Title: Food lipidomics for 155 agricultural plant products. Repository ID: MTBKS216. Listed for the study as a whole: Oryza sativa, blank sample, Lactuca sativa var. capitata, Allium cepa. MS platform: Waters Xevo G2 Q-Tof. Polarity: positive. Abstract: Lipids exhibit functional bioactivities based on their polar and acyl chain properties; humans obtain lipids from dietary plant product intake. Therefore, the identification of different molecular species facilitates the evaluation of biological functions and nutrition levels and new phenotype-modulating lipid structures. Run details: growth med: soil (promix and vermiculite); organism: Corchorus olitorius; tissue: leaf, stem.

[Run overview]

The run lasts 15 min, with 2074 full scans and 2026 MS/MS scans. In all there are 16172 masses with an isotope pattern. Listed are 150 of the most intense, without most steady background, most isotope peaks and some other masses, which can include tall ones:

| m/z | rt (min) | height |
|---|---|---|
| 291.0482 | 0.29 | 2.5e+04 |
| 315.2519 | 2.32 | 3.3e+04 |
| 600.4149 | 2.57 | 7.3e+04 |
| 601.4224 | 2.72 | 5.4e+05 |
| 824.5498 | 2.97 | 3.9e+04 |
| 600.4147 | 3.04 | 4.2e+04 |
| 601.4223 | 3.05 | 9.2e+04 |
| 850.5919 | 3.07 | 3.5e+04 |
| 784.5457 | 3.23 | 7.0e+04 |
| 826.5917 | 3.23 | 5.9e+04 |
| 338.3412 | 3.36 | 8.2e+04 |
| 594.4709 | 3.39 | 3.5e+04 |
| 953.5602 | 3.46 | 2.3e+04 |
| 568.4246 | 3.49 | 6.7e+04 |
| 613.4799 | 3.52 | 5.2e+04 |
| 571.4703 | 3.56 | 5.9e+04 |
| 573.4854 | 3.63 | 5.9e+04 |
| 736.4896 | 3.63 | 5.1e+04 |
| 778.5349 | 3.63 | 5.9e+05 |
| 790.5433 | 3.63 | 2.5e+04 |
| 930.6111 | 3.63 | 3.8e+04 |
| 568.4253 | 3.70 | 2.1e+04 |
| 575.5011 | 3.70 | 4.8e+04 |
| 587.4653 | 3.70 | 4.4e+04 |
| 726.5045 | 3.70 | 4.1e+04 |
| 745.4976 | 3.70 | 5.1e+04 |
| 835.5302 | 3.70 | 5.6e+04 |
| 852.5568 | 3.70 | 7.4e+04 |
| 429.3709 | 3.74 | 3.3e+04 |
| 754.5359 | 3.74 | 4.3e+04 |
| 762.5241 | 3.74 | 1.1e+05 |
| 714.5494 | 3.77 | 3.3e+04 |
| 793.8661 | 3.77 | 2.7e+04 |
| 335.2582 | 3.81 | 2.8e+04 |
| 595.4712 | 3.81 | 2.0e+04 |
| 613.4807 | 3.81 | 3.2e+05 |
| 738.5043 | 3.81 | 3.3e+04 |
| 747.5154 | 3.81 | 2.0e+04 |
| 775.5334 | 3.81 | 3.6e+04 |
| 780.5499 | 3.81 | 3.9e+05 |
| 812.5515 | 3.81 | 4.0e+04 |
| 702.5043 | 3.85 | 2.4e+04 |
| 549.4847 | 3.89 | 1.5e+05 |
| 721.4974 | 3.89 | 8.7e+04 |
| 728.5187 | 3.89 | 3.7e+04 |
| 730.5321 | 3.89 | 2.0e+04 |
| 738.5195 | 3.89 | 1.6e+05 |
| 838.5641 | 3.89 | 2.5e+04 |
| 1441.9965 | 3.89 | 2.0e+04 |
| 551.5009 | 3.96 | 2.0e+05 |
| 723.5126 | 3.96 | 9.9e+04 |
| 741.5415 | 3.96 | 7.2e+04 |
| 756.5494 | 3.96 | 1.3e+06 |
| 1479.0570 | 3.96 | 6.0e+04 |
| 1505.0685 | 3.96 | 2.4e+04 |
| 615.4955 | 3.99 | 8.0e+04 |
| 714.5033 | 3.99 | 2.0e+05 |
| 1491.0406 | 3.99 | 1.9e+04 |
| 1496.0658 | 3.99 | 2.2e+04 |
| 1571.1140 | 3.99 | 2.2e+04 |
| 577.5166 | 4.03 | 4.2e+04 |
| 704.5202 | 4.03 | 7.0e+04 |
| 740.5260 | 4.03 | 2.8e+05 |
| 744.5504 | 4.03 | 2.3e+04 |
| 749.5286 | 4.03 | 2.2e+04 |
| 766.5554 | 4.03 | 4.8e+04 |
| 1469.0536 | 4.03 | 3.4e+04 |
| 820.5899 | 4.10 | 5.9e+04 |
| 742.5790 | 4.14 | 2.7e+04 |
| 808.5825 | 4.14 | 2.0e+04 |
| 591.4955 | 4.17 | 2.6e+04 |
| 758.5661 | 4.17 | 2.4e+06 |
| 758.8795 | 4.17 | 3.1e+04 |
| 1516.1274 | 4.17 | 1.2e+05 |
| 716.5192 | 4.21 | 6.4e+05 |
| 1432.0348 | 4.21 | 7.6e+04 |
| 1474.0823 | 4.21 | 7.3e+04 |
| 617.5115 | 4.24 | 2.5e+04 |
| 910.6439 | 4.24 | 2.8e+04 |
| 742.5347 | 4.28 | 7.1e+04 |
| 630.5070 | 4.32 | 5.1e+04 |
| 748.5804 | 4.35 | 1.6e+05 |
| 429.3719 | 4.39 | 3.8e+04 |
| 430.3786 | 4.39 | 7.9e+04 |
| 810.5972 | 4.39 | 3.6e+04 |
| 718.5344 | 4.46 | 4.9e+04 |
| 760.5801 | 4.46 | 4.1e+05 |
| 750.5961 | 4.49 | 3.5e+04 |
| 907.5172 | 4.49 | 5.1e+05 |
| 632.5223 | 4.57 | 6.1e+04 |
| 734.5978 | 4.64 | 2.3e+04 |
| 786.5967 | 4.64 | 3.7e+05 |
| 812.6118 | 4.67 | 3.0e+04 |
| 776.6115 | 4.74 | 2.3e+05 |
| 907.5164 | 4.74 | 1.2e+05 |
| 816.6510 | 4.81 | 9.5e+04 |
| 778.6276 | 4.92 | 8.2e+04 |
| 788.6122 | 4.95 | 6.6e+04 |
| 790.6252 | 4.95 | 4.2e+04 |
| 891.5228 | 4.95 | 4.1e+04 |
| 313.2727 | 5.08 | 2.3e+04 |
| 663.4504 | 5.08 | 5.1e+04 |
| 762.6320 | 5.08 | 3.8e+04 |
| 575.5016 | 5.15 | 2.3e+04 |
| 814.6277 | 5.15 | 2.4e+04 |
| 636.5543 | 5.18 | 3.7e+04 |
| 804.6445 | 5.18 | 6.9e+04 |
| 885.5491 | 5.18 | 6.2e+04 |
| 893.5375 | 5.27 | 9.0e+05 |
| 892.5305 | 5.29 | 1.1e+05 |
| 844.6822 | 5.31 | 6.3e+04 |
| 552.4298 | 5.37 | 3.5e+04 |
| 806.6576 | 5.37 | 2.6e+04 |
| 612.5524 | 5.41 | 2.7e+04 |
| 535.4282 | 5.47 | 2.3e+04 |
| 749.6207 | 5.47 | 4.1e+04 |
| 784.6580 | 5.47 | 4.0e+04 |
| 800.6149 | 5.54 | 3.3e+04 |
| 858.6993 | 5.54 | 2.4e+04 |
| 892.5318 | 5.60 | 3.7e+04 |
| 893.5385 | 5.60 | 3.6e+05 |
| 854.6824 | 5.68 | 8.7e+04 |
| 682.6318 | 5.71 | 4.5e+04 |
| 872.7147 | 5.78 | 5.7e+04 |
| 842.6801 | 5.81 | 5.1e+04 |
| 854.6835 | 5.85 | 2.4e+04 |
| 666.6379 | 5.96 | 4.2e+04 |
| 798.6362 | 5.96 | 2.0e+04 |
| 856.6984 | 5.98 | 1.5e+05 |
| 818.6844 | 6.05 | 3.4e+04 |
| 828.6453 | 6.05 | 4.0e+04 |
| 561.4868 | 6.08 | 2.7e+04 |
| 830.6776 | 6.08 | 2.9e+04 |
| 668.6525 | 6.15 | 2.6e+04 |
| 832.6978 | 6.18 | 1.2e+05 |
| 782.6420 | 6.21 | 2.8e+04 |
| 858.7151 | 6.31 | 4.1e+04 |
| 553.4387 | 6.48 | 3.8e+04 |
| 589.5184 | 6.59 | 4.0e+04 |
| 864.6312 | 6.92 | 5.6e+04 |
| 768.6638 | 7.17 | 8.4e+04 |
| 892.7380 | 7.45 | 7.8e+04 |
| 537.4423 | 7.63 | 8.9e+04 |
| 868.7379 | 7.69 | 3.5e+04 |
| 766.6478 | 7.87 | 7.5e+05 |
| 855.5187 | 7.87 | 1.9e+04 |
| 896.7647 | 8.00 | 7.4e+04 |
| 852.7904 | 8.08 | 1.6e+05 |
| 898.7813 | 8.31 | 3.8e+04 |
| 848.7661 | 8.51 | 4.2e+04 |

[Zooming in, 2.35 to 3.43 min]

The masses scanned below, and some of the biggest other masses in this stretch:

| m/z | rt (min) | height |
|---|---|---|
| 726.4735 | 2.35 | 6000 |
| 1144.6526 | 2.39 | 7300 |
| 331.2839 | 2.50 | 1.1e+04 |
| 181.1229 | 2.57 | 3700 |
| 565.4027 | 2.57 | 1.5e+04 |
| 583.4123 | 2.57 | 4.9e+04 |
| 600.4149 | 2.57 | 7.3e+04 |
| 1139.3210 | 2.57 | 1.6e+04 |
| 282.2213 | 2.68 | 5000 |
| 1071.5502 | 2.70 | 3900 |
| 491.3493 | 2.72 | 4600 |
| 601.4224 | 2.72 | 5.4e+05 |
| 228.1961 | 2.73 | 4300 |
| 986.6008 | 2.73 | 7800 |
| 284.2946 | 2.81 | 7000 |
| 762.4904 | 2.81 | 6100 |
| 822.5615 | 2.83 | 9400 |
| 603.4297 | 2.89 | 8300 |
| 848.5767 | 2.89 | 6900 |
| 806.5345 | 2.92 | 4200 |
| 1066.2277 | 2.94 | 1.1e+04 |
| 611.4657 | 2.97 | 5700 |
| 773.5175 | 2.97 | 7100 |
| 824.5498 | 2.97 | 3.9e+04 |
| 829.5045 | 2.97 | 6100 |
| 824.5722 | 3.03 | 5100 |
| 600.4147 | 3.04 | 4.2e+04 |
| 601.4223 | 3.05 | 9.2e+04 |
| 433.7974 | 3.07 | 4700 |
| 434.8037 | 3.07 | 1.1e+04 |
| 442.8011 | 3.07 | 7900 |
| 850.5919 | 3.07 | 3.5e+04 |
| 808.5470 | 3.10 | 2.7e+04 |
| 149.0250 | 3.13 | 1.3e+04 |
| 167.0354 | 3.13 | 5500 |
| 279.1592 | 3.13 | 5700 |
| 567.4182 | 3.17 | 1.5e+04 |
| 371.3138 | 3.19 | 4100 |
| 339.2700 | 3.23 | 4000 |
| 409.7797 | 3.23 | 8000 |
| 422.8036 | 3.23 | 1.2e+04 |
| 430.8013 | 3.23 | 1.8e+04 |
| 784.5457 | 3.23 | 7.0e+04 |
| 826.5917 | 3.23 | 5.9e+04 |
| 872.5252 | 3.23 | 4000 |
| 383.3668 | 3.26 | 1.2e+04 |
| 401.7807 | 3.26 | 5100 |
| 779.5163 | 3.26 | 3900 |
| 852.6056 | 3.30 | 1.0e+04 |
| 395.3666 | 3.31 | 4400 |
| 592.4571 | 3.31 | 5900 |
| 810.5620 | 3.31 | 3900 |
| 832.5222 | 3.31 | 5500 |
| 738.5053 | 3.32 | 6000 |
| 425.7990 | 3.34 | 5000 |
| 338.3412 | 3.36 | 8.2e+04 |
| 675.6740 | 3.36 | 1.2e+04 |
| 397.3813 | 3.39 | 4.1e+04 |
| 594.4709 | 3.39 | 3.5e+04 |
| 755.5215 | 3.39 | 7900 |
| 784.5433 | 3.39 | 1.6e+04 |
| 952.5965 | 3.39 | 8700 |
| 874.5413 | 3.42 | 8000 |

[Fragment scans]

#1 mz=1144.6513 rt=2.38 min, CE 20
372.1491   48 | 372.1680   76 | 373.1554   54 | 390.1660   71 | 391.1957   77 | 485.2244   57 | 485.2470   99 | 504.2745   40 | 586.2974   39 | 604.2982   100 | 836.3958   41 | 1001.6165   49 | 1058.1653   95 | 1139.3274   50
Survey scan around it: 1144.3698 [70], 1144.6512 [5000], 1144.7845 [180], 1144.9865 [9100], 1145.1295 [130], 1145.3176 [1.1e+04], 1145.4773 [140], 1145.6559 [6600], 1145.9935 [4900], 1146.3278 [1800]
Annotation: Reads as multiply charged ion. Another ion of the same compound would help confirm this. The spectrum may be mixed.

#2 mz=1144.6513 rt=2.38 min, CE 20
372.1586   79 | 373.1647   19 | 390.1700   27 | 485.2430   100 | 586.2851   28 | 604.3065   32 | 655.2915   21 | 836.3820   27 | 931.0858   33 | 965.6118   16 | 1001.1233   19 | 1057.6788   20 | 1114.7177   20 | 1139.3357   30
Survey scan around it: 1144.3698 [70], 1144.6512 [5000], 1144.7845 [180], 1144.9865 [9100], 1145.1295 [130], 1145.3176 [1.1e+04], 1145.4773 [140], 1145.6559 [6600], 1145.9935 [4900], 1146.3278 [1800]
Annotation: Reads as multiply charged ion. Another ion of the same compound would help confirm this. The spectrum may be mixed.

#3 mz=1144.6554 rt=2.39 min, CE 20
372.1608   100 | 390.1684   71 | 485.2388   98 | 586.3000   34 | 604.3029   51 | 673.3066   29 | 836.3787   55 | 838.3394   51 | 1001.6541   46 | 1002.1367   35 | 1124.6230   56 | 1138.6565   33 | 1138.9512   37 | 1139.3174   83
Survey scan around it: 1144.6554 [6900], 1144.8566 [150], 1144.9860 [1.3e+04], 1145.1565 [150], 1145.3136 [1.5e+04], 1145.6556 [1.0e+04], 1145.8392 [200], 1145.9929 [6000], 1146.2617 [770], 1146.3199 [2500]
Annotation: Reads as multiply charged ion. Another ion of the same compound would help confirm this. The spectrum may be mixed.

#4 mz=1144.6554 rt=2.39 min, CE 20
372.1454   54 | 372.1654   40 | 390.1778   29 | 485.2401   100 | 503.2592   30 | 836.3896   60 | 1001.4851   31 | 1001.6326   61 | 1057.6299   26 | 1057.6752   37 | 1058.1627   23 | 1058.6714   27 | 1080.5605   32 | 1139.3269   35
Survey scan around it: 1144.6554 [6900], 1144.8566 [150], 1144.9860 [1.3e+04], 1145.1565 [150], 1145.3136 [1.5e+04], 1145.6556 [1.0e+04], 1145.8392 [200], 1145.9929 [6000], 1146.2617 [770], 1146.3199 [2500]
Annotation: Reads as multiply charged ion. Another ion of the same compound would help confirm this. The spectrum may be mixed.

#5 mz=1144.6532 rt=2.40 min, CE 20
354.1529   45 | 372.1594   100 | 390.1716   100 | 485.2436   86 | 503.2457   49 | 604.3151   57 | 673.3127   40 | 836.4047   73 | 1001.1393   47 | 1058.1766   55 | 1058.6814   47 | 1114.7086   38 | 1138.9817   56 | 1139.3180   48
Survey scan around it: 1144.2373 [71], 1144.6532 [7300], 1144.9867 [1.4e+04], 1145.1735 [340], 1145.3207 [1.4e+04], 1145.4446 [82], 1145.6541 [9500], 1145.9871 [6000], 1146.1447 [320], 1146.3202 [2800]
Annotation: Reads as multiply charged ion. Another ion of the same compound would help confirm this. The spectrum may be mixed.

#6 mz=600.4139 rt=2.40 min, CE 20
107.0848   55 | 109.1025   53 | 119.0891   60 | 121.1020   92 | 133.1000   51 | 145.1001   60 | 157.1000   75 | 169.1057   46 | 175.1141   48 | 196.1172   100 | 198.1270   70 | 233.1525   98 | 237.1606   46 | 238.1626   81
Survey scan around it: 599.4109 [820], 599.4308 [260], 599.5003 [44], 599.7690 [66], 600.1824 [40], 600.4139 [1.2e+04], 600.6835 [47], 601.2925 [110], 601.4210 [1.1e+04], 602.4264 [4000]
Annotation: By mass alone: 107.0848 C8H11+.

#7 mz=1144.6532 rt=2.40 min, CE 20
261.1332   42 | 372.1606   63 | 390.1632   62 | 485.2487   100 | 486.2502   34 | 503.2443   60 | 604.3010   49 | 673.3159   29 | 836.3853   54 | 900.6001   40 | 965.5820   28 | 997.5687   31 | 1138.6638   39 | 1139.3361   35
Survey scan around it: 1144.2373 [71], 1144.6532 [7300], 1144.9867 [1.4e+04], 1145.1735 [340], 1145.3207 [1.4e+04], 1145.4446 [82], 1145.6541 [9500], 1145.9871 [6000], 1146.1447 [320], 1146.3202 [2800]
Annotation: Reads as multiply charged ion. Another ion of the same compound would help confirm this. The spectrum may be mixed.

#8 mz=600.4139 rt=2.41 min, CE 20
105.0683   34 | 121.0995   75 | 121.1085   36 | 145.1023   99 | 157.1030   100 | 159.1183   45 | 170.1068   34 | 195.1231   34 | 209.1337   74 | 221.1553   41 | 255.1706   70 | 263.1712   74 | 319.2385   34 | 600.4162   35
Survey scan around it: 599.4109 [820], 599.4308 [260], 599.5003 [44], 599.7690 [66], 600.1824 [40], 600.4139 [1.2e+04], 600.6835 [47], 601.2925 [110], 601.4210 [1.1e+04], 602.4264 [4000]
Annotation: No annotation.

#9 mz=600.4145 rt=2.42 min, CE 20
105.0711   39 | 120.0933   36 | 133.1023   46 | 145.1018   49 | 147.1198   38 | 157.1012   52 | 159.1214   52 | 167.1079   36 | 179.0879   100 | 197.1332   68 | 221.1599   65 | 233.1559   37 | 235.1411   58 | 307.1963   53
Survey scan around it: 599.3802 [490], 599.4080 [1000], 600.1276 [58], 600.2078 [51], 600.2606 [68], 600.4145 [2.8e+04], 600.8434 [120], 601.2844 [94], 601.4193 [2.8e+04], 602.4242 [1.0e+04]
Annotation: By mass alone: 157.1012 C12H13+, 145.1018 C11H13+.

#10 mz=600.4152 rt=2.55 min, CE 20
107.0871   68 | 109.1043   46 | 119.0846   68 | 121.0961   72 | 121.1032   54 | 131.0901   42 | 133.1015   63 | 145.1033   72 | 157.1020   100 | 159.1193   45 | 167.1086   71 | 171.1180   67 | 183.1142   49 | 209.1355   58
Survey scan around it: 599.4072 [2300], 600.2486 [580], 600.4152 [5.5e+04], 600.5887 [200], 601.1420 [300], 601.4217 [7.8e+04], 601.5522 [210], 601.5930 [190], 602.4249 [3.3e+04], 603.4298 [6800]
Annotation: By mass alone: 157.1020 C12H13+, 133.1015 C10H13+.

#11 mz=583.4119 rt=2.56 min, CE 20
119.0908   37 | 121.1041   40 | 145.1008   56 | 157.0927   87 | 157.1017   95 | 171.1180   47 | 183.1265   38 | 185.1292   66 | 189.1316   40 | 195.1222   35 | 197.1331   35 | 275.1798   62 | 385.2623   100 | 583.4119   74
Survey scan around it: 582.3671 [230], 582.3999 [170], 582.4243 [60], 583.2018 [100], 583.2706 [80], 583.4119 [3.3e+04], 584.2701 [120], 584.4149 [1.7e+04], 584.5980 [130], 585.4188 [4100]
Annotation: Peaks explained: 275.1798 C21H23+, 157.1017 C12H13+. Ion formula probably C40H55O3+. Much of the strong signal is not assigned to this ion.

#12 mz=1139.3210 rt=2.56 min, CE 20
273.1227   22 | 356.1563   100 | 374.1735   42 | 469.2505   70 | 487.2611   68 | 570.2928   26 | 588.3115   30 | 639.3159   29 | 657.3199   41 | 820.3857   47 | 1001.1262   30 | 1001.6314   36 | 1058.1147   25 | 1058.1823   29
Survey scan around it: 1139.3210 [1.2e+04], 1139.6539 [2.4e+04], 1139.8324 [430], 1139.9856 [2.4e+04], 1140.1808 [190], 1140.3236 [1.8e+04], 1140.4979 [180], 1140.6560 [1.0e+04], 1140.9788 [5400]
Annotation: Reads as multiply charged ion. Another ion of the same compound would help confirm this. The spectrum may be mixed.

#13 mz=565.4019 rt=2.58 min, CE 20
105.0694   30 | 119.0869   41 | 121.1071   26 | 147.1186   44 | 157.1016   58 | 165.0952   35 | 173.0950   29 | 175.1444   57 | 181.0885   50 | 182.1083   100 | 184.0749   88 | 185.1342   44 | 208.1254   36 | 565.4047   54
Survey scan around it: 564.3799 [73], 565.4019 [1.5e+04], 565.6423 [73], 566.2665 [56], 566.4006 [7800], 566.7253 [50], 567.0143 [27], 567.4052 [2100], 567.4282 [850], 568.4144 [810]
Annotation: By mass alone: 157.1016 C12H13+, 105.0694 C8H9+.

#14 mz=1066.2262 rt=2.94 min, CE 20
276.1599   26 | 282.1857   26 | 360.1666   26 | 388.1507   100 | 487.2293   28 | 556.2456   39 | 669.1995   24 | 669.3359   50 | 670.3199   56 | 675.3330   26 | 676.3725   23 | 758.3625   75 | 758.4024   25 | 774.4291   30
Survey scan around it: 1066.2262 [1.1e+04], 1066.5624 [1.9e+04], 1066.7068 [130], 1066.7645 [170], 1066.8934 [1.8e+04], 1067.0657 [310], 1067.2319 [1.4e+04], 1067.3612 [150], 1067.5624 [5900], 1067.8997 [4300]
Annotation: Reads as multiply charged ion. Another ion of the same compound would help confirm this. The spectrum may be mixed.

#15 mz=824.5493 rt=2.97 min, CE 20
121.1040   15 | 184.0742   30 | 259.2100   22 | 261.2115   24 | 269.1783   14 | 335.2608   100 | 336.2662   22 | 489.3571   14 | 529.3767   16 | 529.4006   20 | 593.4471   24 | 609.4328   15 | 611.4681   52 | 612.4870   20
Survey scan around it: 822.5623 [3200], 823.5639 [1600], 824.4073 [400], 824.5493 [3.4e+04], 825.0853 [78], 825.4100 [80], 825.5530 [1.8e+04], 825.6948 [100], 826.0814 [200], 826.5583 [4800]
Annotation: Unassigned.

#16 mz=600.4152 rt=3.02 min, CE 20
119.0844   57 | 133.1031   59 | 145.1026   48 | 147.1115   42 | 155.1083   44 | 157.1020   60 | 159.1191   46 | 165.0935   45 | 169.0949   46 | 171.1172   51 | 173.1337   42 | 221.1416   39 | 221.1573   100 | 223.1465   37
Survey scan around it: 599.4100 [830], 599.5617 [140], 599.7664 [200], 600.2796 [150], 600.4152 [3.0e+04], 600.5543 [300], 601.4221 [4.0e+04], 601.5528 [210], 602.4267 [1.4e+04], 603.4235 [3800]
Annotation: By mass alone: 171.1172 C13H15+, 157.1020 C12H13+.

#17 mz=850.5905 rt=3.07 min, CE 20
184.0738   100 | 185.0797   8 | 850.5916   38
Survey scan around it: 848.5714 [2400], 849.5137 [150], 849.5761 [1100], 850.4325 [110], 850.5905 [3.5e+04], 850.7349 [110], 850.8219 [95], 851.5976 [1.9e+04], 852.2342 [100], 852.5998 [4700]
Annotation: Likely the lipid PC 40:6;O (C48H84NO9P, [M+H]+).

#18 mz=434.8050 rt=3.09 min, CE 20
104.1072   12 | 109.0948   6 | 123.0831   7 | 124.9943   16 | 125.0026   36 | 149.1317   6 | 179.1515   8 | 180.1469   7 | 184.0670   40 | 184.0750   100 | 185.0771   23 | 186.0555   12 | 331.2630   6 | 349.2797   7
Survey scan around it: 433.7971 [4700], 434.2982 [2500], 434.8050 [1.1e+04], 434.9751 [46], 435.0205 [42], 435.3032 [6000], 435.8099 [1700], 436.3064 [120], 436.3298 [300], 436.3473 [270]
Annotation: Reads as multiply charged ion. Another ion of the same compound would help confirm this.

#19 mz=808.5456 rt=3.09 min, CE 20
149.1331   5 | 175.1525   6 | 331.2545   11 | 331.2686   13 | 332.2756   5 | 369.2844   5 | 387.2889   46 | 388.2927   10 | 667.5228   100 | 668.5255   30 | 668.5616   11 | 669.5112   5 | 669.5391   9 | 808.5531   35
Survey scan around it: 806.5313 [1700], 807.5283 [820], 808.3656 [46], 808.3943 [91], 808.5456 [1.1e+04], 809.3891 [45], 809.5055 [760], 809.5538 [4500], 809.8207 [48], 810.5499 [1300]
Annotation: Likely the lipid PE 40:6;O (C45H78NO9P, [M+H]+). A better scan would help confirm this.

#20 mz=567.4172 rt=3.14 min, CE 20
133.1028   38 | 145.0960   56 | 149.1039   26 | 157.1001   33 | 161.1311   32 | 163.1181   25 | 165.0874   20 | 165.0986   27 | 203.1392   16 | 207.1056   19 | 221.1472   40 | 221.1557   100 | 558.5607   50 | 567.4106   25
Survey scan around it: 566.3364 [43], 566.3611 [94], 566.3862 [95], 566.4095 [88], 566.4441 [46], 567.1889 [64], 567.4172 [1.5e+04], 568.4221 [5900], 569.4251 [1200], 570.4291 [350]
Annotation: Ion formula C40H55O2+; adduct and structure open. A better scan would help confirm this. Much of the strong signal is not assigned to this ion.

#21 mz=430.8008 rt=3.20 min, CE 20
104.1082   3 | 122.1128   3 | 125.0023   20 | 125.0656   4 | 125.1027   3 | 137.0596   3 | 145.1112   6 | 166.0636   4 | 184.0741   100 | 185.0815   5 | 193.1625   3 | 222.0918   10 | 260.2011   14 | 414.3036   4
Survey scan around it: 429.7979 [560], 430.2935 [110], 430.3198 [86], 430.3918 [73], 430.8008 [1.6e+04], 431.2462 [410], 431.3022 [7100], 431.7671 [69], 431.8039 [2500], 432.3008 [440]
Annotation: Reads as multiply charged ion. Another ion of the same compound would help confirm this.

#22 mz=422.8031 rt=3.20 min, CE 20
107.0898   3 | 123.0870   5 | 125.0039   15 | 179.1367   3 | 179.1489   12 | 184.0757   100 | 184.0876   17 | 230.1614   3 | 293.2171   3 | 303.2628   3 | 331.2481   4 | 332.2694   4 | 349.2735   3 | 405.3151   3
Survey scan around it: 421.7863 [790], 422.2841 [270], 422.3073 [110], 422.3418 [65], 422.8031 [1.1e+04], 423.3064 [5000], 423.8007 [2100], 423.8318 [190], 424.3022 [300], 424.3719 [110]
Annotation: Reads as multiply charged ion. Another ion of the same compound would help confirm this.

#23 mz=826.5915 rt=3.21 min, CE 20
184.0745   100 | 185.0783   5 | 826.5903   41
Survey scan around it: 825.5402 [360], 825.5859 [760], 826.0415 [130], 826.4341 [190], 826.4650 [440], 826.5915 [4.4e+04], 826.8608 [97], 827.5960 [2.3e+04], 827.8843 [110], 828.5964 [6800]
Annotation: Ion formula probably C46H85NO9P+. A better scan would help confirm this.

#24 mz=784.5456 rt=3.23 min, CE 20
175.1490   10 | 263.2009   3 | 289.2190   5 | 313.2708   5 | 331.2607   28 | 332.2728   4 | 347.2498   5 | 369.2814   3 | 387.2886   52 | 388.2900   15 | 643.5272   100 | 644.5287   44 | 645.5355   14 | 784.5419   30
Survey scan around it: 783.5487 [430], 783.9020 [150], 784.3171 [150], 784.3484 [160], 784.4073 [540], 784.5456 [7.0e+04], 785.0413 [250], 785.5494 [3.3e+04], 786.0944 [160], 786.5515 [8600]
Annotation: Precursor loses C2H8NO4P to 643.5272. Assigned product ions: 643.5272 C41H71O5+, 387.2886 C25H39O3+. Ion formula probably C43H79NO9P+.

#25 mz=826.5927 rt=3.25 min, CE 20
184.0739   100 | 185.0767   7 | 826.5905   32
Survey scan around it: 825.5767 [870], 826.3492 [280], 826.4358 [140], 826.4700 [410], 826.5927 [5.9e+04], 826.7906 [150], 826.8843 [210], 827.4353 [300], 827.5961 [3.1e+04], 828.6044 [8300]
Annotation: Ion formula probably C46H85NO9P+.

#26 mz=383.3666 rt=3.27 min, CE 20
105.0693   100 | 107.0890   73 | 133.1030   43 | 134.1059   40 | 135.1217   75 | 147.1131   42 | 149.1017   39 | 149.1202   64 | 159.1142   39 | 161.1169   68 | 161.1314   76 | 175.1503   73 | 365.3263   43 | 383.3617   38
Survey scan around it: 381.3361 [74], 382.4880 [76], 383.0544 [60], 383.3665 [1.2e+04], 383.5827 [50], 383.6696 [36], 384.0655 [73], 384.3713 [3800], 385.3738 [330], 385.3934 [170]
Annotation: Ion formula probably C28H47+. A better scan would help confirm this. Much of the strong signal is not assigned to this ion.

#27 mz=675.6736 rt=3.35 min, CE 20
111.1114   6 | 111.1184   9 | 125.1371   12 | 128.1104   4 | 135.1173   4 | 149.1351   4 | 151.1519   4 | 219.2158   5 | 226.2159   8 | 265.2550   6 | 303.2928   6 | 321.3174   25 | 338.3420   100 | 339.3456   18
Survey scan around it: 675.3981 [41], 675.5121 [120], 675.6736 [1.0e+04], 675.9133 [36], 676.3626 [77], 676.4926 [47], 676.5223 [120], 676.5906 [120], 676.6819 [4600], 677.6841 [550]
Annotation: Ion formula probably C44H87N2O2+. The call may need more than this one scan.

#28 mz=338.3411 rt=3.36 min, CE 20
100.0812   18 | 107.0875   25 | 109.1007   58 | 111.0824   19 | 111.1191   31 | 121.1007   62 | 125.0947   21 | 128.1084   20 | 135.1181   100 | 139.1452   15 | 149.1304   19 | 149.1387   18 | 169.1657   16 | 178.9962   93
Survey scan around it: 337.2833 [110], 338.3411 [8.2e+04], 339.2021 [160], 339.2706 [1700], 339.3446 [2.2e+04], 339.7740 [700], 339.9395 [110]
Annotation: Ion formula probably C22H44NO+. Much of the strong signal is not assigned to this ion.

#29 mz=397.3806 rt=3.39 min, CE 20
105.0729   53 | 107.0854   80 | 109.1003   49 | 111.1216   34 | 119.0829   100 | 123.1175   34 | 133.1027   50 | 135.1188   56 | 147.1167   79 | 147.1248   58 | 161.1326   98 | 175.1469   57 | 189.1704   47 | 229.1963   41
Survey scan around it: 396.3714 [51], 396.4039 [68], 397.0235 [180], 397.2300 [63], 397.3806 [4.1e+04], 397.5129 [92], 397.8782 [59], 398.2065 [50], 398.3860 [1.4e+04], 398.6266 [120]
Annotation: Fragment formulas: 229.1963 C17H25+, 161.1326 C12H17+, 147.1167 C11H15+, 123.1175 C9H15+, 109.1003 C8H13+, 107.0854 C8H11+. Ion formula probably C29H49+. Possibly formed in the source.

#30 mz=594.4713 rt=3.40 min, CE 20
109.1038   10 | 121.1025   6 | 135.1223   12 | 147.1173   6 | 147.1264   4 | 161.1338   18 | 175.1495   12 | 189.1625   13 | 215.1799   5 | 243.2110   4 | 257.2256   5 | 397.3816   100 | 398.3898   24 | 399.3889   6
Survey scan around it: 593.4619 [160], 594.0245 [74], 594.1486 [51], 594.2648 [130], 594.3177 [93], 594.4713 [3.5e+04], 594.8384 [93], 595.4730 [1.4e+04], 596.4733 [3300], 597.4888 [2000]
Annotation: C35H64NO6+; most likely C35H60O6 as [M+NH4]+. No structure assigned. A better scan would help confirm this.
Possible structures for C35H60O6 [M+NH4]+ (probability):
Daucosterol, CCC(CCC(C)C1CCC2C3CC=C4CC(OC5OC(CO)C(O)C(O)C5O)CCC4(C)C3CCC12C)C(C)C: 0.39
CC(C)C(C)CCC(C)C1CCC2C3=CCC4C(C)C(OC5OC(CO)C(O)C(O)C5O)CCC4(C)C3CCC21C: 0.07
CCC(CCC(C)C1CCC2C3CC=C4C(OC5OC(CO)C(O)C(O)C5O)CCCC4(C)C3CCC12C)C(C)C: 0.05
CCC(CCCC1CCC2C3CC=C4CC(OC5OC(CO)C(O)C(O)C5O)CCC4(C)C3C(C)CC12C)C(C)C: 0.03
something else: 0.46

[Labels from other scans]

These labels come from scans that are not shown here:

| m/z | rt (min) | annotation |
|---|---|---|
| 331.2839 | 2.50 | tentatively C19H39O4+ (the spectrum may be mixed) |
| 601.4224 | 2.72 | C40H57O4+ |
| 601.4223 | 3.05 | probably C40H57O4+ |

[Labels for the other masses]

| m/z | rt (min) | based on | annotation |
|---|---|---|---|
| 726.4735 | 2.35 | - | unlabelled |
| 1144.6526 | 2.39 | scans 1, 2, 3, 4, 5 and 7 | probably a multiply charged ion |
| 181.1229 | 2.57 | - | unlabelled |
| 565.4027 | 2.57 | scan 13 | unlabelled |
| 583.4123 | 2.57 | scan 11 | tentatively C40H55O3+ (the spectrum may be mixed) |
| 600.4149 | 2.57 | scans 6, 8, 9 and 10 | unlabelled |
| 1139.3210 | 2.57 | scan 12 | probably a multiply charged ion |
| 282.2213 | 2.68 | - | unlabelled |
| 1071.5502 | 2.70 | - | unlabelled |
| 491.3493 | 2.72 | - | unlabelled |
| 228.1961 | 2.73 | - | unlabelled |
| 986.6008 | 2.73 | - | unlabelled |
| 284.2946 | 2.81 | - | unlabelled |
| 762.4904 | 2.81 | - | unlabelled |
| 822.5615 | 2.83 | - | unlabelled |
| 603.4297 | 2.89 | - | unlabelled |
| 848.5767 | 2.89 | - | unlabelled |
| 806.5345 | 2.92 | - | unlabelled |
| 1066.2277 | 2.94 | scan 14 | probably a multiply charged ion |
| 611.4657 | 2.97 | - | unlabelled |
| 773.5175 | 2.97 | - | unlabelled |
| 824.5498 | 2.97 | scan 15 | unlabelled |
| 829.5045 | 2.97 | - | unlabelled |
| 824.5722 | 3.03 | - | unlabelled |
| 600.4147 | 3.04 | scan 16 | unlabelled |
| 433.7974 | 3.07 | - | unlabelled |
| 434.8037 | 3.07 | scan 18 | probably a multiply charged ion |
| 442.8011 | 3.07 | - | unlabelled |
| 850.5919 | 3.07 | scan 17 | likely PC 40:6;O, C48H84NO9P [M+H]+ |
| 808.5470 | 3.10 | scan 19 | likely PE 40:6;O, C45H78NO9P [M+H]+ |
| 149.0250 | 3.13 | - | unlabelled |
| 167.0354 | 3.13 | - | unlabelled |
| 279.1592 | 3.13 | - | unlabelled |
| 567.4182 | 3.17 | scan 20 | probably C40H55O2+ (the spectrum may be mixed) |
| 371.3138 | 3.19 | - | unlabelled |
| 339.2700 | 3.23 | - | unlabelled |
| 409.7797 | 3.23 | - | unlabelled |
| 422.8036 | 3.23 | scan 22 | probably a multiply charged ion |
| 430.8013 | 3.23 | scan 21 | probably a multiply charged ion |
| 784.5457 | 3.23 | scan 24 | tentatively C43H79NO9P+ |
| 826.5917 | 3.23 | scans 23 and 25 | tentatively C46H85NO9P+ |
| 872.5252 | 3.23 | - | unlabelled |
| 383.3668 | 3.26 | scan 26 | tentatively C28H47+ (the spectrum may be mixed) |
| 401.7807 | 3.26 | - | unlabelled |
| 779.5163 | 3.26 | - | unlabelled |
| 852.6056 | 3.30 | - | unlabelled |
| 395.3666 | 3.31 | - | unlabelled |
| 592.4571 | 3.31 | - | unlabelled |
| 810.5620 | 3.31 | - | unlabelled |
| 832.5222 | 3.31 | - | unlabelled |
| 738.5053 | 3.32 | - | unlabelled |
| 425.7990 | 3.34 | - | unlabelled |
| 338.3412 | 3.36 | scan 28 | tentatively C22H44NO+ (the spectrum may be mixed) |
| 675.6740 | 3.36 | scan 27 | tentatively C44H87N2O2+ |
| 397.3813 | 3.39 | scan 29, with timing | C29H49+, probably an in-source fragment of the molecule that gives 594.4709 (C35H60O6) |
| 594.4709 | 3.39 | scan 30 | probably C35H60O6 [M+NH4]+ |
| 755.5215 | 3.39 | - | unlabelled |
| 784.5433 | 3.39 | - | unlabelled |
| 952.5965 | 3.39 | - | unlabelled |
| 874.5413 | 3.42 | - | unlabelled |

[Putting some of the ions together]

- At 3.39 min, 2 masses probably come from one molecule, C35H60O6: 594.4709 [M+NH4]+ and 397.3813 fragment.